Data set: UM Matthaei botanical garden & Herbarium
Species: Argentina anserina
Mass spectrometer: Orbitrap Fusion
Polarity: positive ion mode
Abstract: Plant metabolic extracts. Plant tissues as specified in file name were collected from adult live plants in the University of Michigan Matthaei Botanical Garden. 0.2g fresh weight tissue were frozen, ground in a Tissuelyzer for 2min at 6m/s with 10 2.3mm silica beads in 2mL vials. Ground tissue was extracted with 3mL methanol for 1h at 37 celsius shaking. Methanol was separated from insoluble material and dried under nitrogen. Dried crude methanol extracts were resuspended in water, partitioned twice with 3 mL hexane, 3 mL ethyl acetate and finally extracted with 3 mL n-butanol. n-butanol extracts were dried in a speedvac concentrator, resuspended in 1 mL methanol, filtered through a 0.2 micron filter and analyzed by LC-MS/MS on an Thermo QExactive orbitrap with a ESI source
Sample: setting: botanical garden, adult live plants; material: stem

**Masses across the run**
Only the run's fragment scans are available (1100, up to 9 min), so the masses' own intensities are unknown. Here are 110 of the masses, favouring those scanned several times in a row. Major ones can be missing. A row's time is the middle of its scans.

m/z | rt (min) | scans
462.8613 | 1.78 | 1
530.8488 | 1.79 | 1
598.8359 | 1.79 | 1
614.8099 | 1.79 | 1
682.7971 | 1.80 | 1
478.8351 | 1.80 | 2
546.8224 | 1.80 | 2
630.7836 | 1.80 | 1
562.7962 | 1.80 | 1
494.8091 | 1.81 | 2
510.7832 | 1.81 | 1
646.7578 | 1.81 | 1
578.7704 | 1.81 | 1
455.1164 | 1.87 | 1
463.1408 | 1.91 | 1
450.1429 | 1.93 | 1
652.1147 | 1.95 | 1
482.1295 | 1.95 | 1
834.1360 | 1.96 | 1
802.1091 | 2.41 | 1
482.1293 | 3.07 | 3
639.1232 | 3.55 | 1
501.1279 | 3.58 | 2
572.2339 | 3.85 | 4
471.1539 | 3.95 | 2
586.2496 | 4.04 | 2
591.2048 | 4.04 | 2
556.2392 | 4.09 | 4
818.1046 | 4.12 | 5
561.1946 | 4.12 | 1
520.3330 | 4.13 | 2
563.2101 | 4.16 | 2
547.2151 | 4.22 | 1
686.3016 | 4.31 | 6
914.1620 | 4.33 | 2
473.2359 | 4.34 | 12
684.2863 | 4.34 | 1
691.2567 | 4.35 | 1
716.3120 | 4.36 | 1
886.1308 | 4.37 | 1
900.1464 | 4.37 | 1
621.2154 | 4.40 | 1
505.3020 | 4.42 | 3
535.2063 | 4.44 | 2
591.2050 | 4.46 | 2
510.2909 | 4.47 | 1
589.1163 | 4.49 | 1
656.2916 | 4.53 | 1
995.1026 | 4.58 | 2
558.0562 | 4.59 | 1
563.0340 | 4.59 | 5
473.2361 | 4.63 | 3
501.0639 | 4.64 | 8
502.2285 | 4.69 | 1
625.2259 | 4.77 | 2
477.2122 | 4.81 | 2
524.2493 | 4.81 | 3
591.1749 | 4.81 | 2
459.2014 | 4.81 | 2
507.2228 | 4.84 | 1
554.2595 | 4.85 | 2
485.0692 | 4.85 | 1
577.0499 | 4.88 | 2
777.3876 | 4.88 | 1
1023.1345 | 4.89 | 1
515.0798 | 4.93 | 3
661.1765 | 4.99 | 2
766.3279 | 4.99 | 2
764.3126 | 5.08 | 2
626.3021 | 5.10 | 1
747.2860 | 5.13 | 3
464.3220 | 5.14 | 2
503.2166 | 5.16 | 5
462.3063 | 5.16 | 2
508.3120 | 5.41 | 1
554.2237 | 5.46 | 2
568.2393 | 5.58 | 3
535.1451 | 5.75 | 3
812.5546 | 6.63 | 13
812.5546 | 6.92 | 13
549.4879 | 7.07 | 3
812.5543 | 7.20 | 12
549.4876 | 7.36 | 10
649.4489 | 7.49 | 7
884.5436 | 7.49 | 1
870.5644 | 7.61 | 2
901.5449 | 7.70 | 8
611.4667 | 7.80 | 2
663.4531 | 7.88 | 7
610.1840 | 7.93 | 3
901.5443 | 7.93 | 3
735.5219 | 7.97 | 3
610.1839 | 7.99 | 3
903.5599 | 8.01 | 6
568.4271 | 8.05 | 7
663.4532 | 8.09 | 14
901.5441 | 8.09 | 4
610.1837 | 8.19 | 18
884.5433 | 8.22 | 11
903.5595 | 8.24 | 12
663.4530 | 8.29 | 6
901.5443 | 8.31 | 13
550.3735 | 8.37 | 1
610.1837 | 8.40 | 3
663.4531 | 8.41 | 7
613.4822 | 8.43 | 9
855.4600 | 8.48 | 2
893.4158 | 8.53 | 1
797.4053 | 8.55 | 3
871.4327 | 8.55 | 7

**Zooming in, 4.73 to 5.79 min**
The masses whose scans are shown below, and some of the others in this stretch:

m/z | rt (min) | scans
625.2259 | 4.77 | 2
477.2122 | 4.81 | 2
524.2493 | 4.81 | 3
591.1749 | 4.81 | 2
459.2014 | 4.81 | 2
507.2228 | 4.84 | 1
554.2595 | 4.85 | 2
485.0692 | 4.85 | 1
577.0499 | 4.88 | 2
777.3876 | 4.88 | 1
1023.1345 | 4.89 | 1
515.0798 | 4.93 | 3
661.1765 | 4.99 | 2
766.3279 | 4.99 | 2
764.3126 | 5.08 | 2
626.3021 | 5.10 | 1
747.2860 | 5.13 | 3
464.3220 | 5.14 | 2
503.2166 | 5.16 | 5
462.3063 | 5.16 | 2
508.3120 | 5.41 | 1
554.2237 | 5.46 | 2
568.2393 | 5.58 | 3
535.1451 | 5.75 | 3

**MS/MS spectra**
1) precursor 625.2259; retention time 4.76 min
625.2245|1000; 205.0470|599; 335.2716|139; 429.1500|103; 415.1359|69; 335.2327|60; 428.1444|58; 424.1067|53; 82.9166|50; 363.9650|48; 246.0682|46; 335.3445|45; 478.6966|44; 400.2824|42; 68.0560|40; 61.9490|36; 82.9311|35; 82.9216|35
Ion formula probably C31H38NaO12+. A better scan would help confirm this. (p = 0.69).
Fragment ions: 205.0470 C9H10NaO4+ | 415.1359 C20H24NaO8+ | 625.2245 precursor

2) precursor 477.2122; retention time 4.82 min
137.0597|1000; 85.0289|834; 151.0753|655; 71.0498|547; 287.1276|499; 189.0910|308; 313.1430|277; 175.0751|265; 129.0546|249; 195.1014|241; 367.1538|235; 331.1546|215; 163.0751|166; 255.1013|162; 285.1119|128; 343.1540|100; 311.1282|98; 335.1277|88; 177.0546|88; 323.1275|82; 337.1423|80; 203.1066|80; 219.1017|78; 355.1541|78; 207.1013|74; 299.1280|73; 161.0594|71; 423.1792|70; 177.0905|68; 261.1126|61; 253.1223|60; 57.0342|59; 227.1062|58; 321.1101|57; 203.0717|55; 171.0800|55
Likely formula C25H32O9 ([M+H]+, ion C25H33O9+). (p = 0.84).
Fragment ions: 57.0342 C3H5O+ | 71.0498 C4H7O+ | 85.0289 C4H5O2+ | 129.0546 C6H9O3+ | 137.0597 C8H9O2+ | 151.0753 C9H11O2+ | 161.0594 C10H9O2+ | 163.0751 C10H11O2+ | 171.0800 C12H11O+ | 175.0751 C11H11O2+ | 177.0546 C10H9O3+ | 177.0905 C11H13O2+ | 189.0910 C12H13O2+ | 195.1014 C11H15O3+ | 203.1066 C13H15O2+ | 207.1013 C12H15O3+ | 219.1017 C13H15O3+ | 227.1062 C15H15O2+ | 253.1223 C17H17O2+ | 255.1013 C16H15O3+ | 261.1126 C15H17O4+ | 285.1119 C17H17O4+ | 287.1276 C17H19O4+ | 299.1280 C18H19O4+ | 311.1282 C19H19O4+ | 313.1430 C19H21O4+ | 331.1546 C19H23O5+ | 343.1540 C20H23O5+ | 355.1541 C21H23O5+ | 367.1538 C22H23O5+ | 423.1792 C25H27O6+

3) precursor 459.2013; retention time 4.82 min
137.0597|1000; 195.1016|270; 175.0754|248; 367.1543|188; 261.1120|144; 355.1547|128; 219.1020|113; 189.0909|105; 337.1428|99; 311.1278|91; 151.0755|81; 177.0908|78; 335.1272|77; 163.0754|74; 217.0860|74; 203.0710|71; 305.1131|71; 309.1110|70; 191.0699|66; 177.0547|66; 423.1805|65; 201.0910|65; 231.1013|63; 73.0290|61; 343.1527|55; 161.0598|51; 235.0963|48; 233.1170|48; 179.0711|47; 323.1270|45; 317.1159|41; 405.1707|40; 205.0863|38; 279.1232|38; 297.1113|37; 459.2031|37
Appears at about the same time as scan 2, and together they fit one molecule, C25H32O9, as [M+H]+ there and [M+H-H2O]+ here. The ion is then C25H31O8+.
Fragment ions: 73.0290 C3H5O2+ | 137.0597 C8H9O2+ | 151.0755 C9H11O2+ | 161.0598 C10H9O2+ | 163.0754 C10H11O2+ | 175.0754 C11H11O2+ | 177.0547 C10H9O3+ | 177.0908 C11H13O2+ | 179.0711 C10H11O3+ | 189.0909 C12H13O2+ | 191.0699 C11H11O3+ | 195.1016 C11H15O3+ | 201.0910 C13H13O2+ | 203.0710 C12H11O3+ | 217.0860 C13H13O3+ | 219.1020 C13H15O3+ | 231.1013 C14H15O3+ | 233.1170 C14H17O3+ | 235.0963 C13H15O4+ | 261.1120 C15H17O4+ | 309.1110 C19H17O4+ | 311.1278 C19H19O4+ | 323.1270 C20H19O4+ | 337.1428 C21H21O4+ | 343.1527 C20H23O5+ | 355.1547 C21H23O5+ | 367.1543 C22H23O5+ | 423.1805 C25H27O6+ | 459.2031 precursor

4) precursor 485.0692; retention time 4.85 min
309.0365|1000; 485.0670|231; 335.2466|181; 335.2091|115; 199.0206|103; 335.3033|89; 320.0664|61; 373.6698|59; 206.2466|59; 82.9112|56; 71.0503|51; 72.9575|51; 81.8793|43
Ion formula probably C21H18NaO12+. (p = 0.87).
Candidates for C21H18O12 [M+Na]+, with the chance of each: kaempferol 5-O-glucuronide, O=C(O)C1OC(Oc2cc(O)cc3oc(-c4ccc(O)cc4)c(O)c(=O)c23)C(O)C(O)C1O 0.13 | O=C(O)C1OC(Oc2c(-c3ccc(O)c(O)c3)oc3cccc(O)c3c2=O)C(O)C(O)C1O 0.08 | O=C(O)C1OC(Oc2ccc(-c3coc4cc(O)ccc4c3=O)c(O)c2O)C(O)C(O)C1O 0.03 | none of these 0.76
Fragment ions: 199.0206 C6H8NaO6+ | 309.0365 C15H10NaO6+ | 485.0670 precursor

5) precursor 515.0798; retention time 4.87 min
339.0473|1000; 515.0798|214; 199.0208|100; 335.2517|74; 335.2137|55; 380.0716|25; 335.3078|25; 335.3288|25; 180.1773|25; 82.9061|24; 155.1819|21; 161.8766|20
Ion formula probably C22H20NaO13+. (p = 0.83).
Fragment ions: 199.0208 C6H8NaO6+ | 339.0473 C16H12NaO7+ | 515.0798 precursor

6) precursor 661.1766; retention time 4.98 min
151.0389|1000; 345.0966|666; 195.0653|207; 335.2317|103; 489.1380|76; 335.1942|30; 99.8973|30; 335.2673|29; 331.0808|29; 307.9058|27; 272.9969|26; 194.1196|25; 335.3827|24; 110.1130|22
Ion formula probably C31H33O16+. (p = 0.51).
Fragment ions: 151.0389 C8H7O3+ | 195.0653 C10H11O4+ | 345.0966 C18H17O7+ | 489.1380 C24H25O11+

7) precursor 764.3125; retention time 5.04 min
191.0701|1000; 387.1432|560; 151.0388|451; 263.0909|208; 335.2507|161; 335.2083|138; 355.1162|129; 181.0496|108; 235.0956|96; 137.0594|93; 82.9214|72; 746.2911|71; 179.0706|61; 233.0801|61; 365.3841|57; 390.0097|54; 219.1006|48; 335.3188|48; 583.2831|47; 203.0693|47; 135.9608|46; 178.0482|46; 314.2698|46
Tentatively COc1cc(C2OC(c3cc(OC)c(OC(CO)C(O)c4ccc(OC5OC(CO)C(O)C(O)C5O)c(OC)c4)c(OC)c3)C3COCC23)ccc1O or a related isomer (C37H46O16, [M+NH4]+). (p = 0.52). Class: Lignan glycosides.
Fragment ions: 137.0594 C8H9O2+ | 151.0388 C8H7O3+ | 179.0706 C10H11O3+ | 181.0496 C9H9O4+ | 191.0701 C11H11O3+ | 233.0801 C13H13O4+ | 235.0956 C13H15O4+ | 263.0909 C14H15O5+ | 314.2698 C18H36NO3+ | 335.2083 C16H31O7+ | 355.1162 C20H19O6+ | 387.1432 C21H23O7+

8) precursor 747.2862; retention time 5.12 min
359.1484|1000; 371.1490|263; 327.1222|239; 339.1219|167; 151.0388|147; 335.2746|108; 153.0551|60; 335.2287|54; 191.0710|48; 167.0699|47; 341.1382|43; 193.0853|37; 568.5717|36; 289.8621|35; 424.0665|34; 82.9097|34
Likely formula C37H46O16 ([M+H]+, ion C37H47O16+). (p = 0.72).
Candidates for C37H46O16 [M+H]+, with the chance of each: COc1cc(C(O)C(CO)Oc2c(OC)cc(C3Oc4c(OC)cc(C=CCO)cc4C3COC3OC(CO)C(O)C(O)C3O)cc2OC)ccc1O 0.20 | none of these 0.80
Fragment ions: 151.0388 C8H7O3+ | 153.0551 C8H9O3+ | 167.0699 C9H11O3+ | 191.0710 C11H11O3+ | 327.1222 C19H19O5+ | 335.2746 C25H35+ | 339.1219 C20H19O5+ | 341.1382 C20H21O5+ | 359.1484 C20H23O6+ | 371.1490 C21H23O6+

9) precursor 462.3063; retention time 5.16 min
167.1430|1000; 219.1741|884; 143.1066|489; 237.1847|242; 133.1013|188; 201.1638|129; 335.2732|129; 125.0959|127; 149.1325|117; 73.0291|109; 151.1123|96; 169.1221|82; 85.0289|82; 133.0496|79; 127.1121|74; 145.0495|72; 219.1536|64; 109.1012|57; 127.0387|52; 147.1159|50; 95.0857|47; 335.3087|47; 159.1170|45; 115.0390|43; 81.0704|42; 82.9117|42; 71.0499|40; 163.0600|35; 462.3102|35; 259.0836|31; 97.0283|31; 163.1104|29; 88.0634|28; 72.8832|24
Likely formula C23H40O8 ([M+NH4]+, ion C23H44NO8+). (p = 0.79).
Fragment ions: 73.0291 C3H5O2+ | 81.0704 C6H9+ | 85.0289 C4H5O2+ | 95.0857 C7H11+ | 109.1012 C8H13+ | 115.0390 C5H7O3+ | 125.0959 C8H13O+ | 127.0387 C6H7O3+ | 127.1121 C8H15O+ | 133.0496 C5H9O4+ | 133.1013 C10H13+ | 143.1066 C8H15O2+ | 145.0495 C6H9O4+ | 149.1325 C11H17+ | 151.1123 C10H15O+ | 159.1170 C12H15+ | 167.1430 C11H19O+ | 169.1221 C10H17O2+ | 201.1638 C15H21+ | 219.1741 C15H23O+ | 237.1847 C15H25O2+ | 462.3102 precursor

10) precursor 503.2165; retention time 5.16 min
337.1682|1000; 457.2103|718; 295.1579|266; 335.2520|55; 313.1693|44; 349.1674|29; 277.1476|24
Formula candidates: C21H35N4O8S+, score 0.16. Neutral losses: CH2O2 to 457.2103.

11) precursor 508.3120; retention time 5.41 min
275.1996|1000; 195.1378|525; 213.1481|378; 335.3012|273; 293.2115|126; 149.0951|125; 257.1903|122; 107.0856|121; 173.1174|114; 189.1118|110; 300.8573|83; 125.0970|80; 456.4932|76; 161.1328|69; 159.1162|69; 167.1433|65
Ion formula probably C24H46NO10+. (p = 0.89).
Fragment ions: 107.0856 C8H11+ | 125.0970 C8H13O+ | 159.1162 C12H15+ | 161.1328 C12H17+ | 167.1433 C11H19O+ | 173.1174 C9H17O3+ | 189.1118 C9H17O4+ | 195.1378 C12H19O2+ | 213.1481 C12H21O3+ | 257.1903 C18H25O+ | 275.1996 C18H27O2+

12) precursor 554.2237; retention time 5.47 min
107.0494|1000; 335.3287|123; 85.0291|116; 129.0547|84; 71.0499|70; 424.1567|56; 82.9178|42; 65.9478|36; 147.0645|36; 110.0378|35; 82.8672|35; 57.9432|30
Likely formula C26H32O12 ([M+NH4]+, ion C26H36NO12+). (p = 0.98). Class: Organooxygen compounds.
Fragment ions: 71.0499 C4H7O+ | 85.0291 C4H5O2+ | 107.0494 C7H7O+ | 129.0547 C6H9O3+

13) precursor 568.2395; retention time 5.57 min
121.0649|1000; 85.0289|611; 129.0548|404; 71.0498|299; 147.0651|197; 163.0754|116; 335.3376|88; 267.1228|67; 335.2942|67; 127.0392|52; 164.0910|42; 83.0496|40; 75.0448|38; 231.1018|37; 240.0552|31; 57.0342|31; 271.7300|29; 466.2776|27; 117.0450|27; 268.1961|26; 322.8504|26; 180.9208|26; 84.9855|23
Likely formula C27H34O12 ([M+NH4]+, ion C27H38NO12+). (p = 0.93). Class: Organooxygen compounds.
Fragment ions: 71.0498 C4H7O+ | 85.0289 C4H5O2+ | 121.0649 C8H9O+ | 127.0392 C6H7O3+ | 129.0548 C6H9O3+ | 147.0651 C6H11O4+ | 163.0754 C10H11O2+ | 164.0910 C6H14NO4+ | 267.1228 C14H19O5+

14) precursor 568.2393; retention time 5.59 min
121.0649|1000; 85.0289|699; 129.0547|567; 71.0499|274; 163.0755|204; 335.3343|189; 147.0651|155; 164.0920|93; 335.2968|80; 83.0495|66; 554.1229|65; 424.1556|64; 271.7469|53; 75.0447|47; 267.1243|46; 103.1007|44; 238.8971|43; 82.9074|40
Likely formula C27H34O12 ([M+NH4]+, ion C27H38NO12+). (p = 0.93). Class: Organooxygen compounds.
Fragment ions: 71.0499 C4H7O+ | 75.0447 C3H7O2+ | 83.0495 C5H7O+ | 85.0289 C4H5O2+ | 121.0649 C8H9O+ | 129.0547 C6H9O3+ | 147.0651 C6H11O4+ | 163.0755 C10H11O2+ | 164.0920 C6H14NO4+ | 267.1243 C14H19O5+

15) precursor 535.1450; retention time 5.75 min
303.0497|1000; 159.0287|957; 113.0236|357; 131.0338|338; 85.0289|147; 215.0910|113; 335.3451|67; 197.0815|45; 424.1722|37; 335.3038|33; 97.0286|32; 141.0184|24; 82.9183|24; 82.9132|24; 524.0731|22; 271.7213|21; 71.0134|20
Tentatively Parthenosin, CCCCOC(=O)C1OC(Oc2c(-c3ccc(O)c(O)c3)oc3cc(O)cc(O)c3c2=O)C(O)C(O)C1O or a related isomer (C25H26O13, [M+H]+). (p = 0.67). Class: Flavonoids.
Fragment ions: 85.0289 C4H5O2+ | 113.0236 C5H5O3+ | 131.0338 C5H7O4+ | 159.0287 C6H7O5+ | 197.0815 C10H13O4+ | 215.0910 C10H15O5+ | 303.0497 C15H11O7+

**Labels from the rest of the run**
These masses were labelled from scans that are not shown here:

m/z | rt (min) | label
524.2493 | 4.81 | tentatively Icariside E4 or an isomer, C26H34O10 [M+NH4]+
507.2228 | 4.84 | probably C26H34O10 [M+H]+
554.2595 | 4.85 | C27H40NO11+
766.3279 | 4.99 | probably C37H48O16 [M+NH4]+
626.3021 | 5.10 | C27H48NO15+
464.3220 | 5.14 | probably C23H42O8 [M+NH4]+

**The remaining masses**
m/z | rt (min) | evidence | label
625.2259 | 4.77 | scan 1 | tentatively C31H38NaO12+
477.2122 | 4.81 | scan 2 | probably C25H32O9 [M+H]+
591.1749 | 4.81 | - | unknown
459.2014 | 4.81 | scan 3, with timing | probably [M+H-H2O]+ of the molecule that gives 477.2122 (C25H32O9)
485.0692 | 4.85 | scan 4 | tentatively C21H18NaO12+
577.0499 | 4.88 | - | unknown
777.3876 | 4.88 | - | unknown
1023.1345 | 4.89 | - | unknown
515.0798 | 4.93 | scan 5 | tentatively C22H20NaO13+
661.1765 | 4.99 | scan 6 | tentatively C31H33O16+
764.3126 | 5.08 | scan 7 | tentatively COc1cc(C2OC(c3cc(OC)c(OC(CO)C(O)c4ccc(OC5OC(CO)C(O)C(O)C5O)c(OC)c4)c(OC)c3)C3COCC23)ccc1O or an isomer, C37H46O16 [M+NH4]+
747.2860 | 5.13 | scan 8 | probably C37H46O16 [M+H]+
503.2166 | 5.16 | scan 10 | unknown
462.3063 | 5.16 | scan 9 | probably C23H40O8 [M+NH4]+
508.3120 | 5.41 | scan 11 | tentatively C24H46NO10+
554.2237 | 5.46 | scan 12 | probably C26H32O12 [M+NH4]+
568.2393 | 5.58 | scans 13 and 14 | probably C27H34O12 [M+NH4]+
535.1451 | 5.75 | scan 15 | tentatively Parthenosin or an isomer, C25H26O13 [M+H]+

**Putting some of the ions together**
- At 4.81 min, 2 masses probably come from one molecule, C25H32O9: 477.2122 [M+H]+ and 459.2014 [M+H-H2O]+.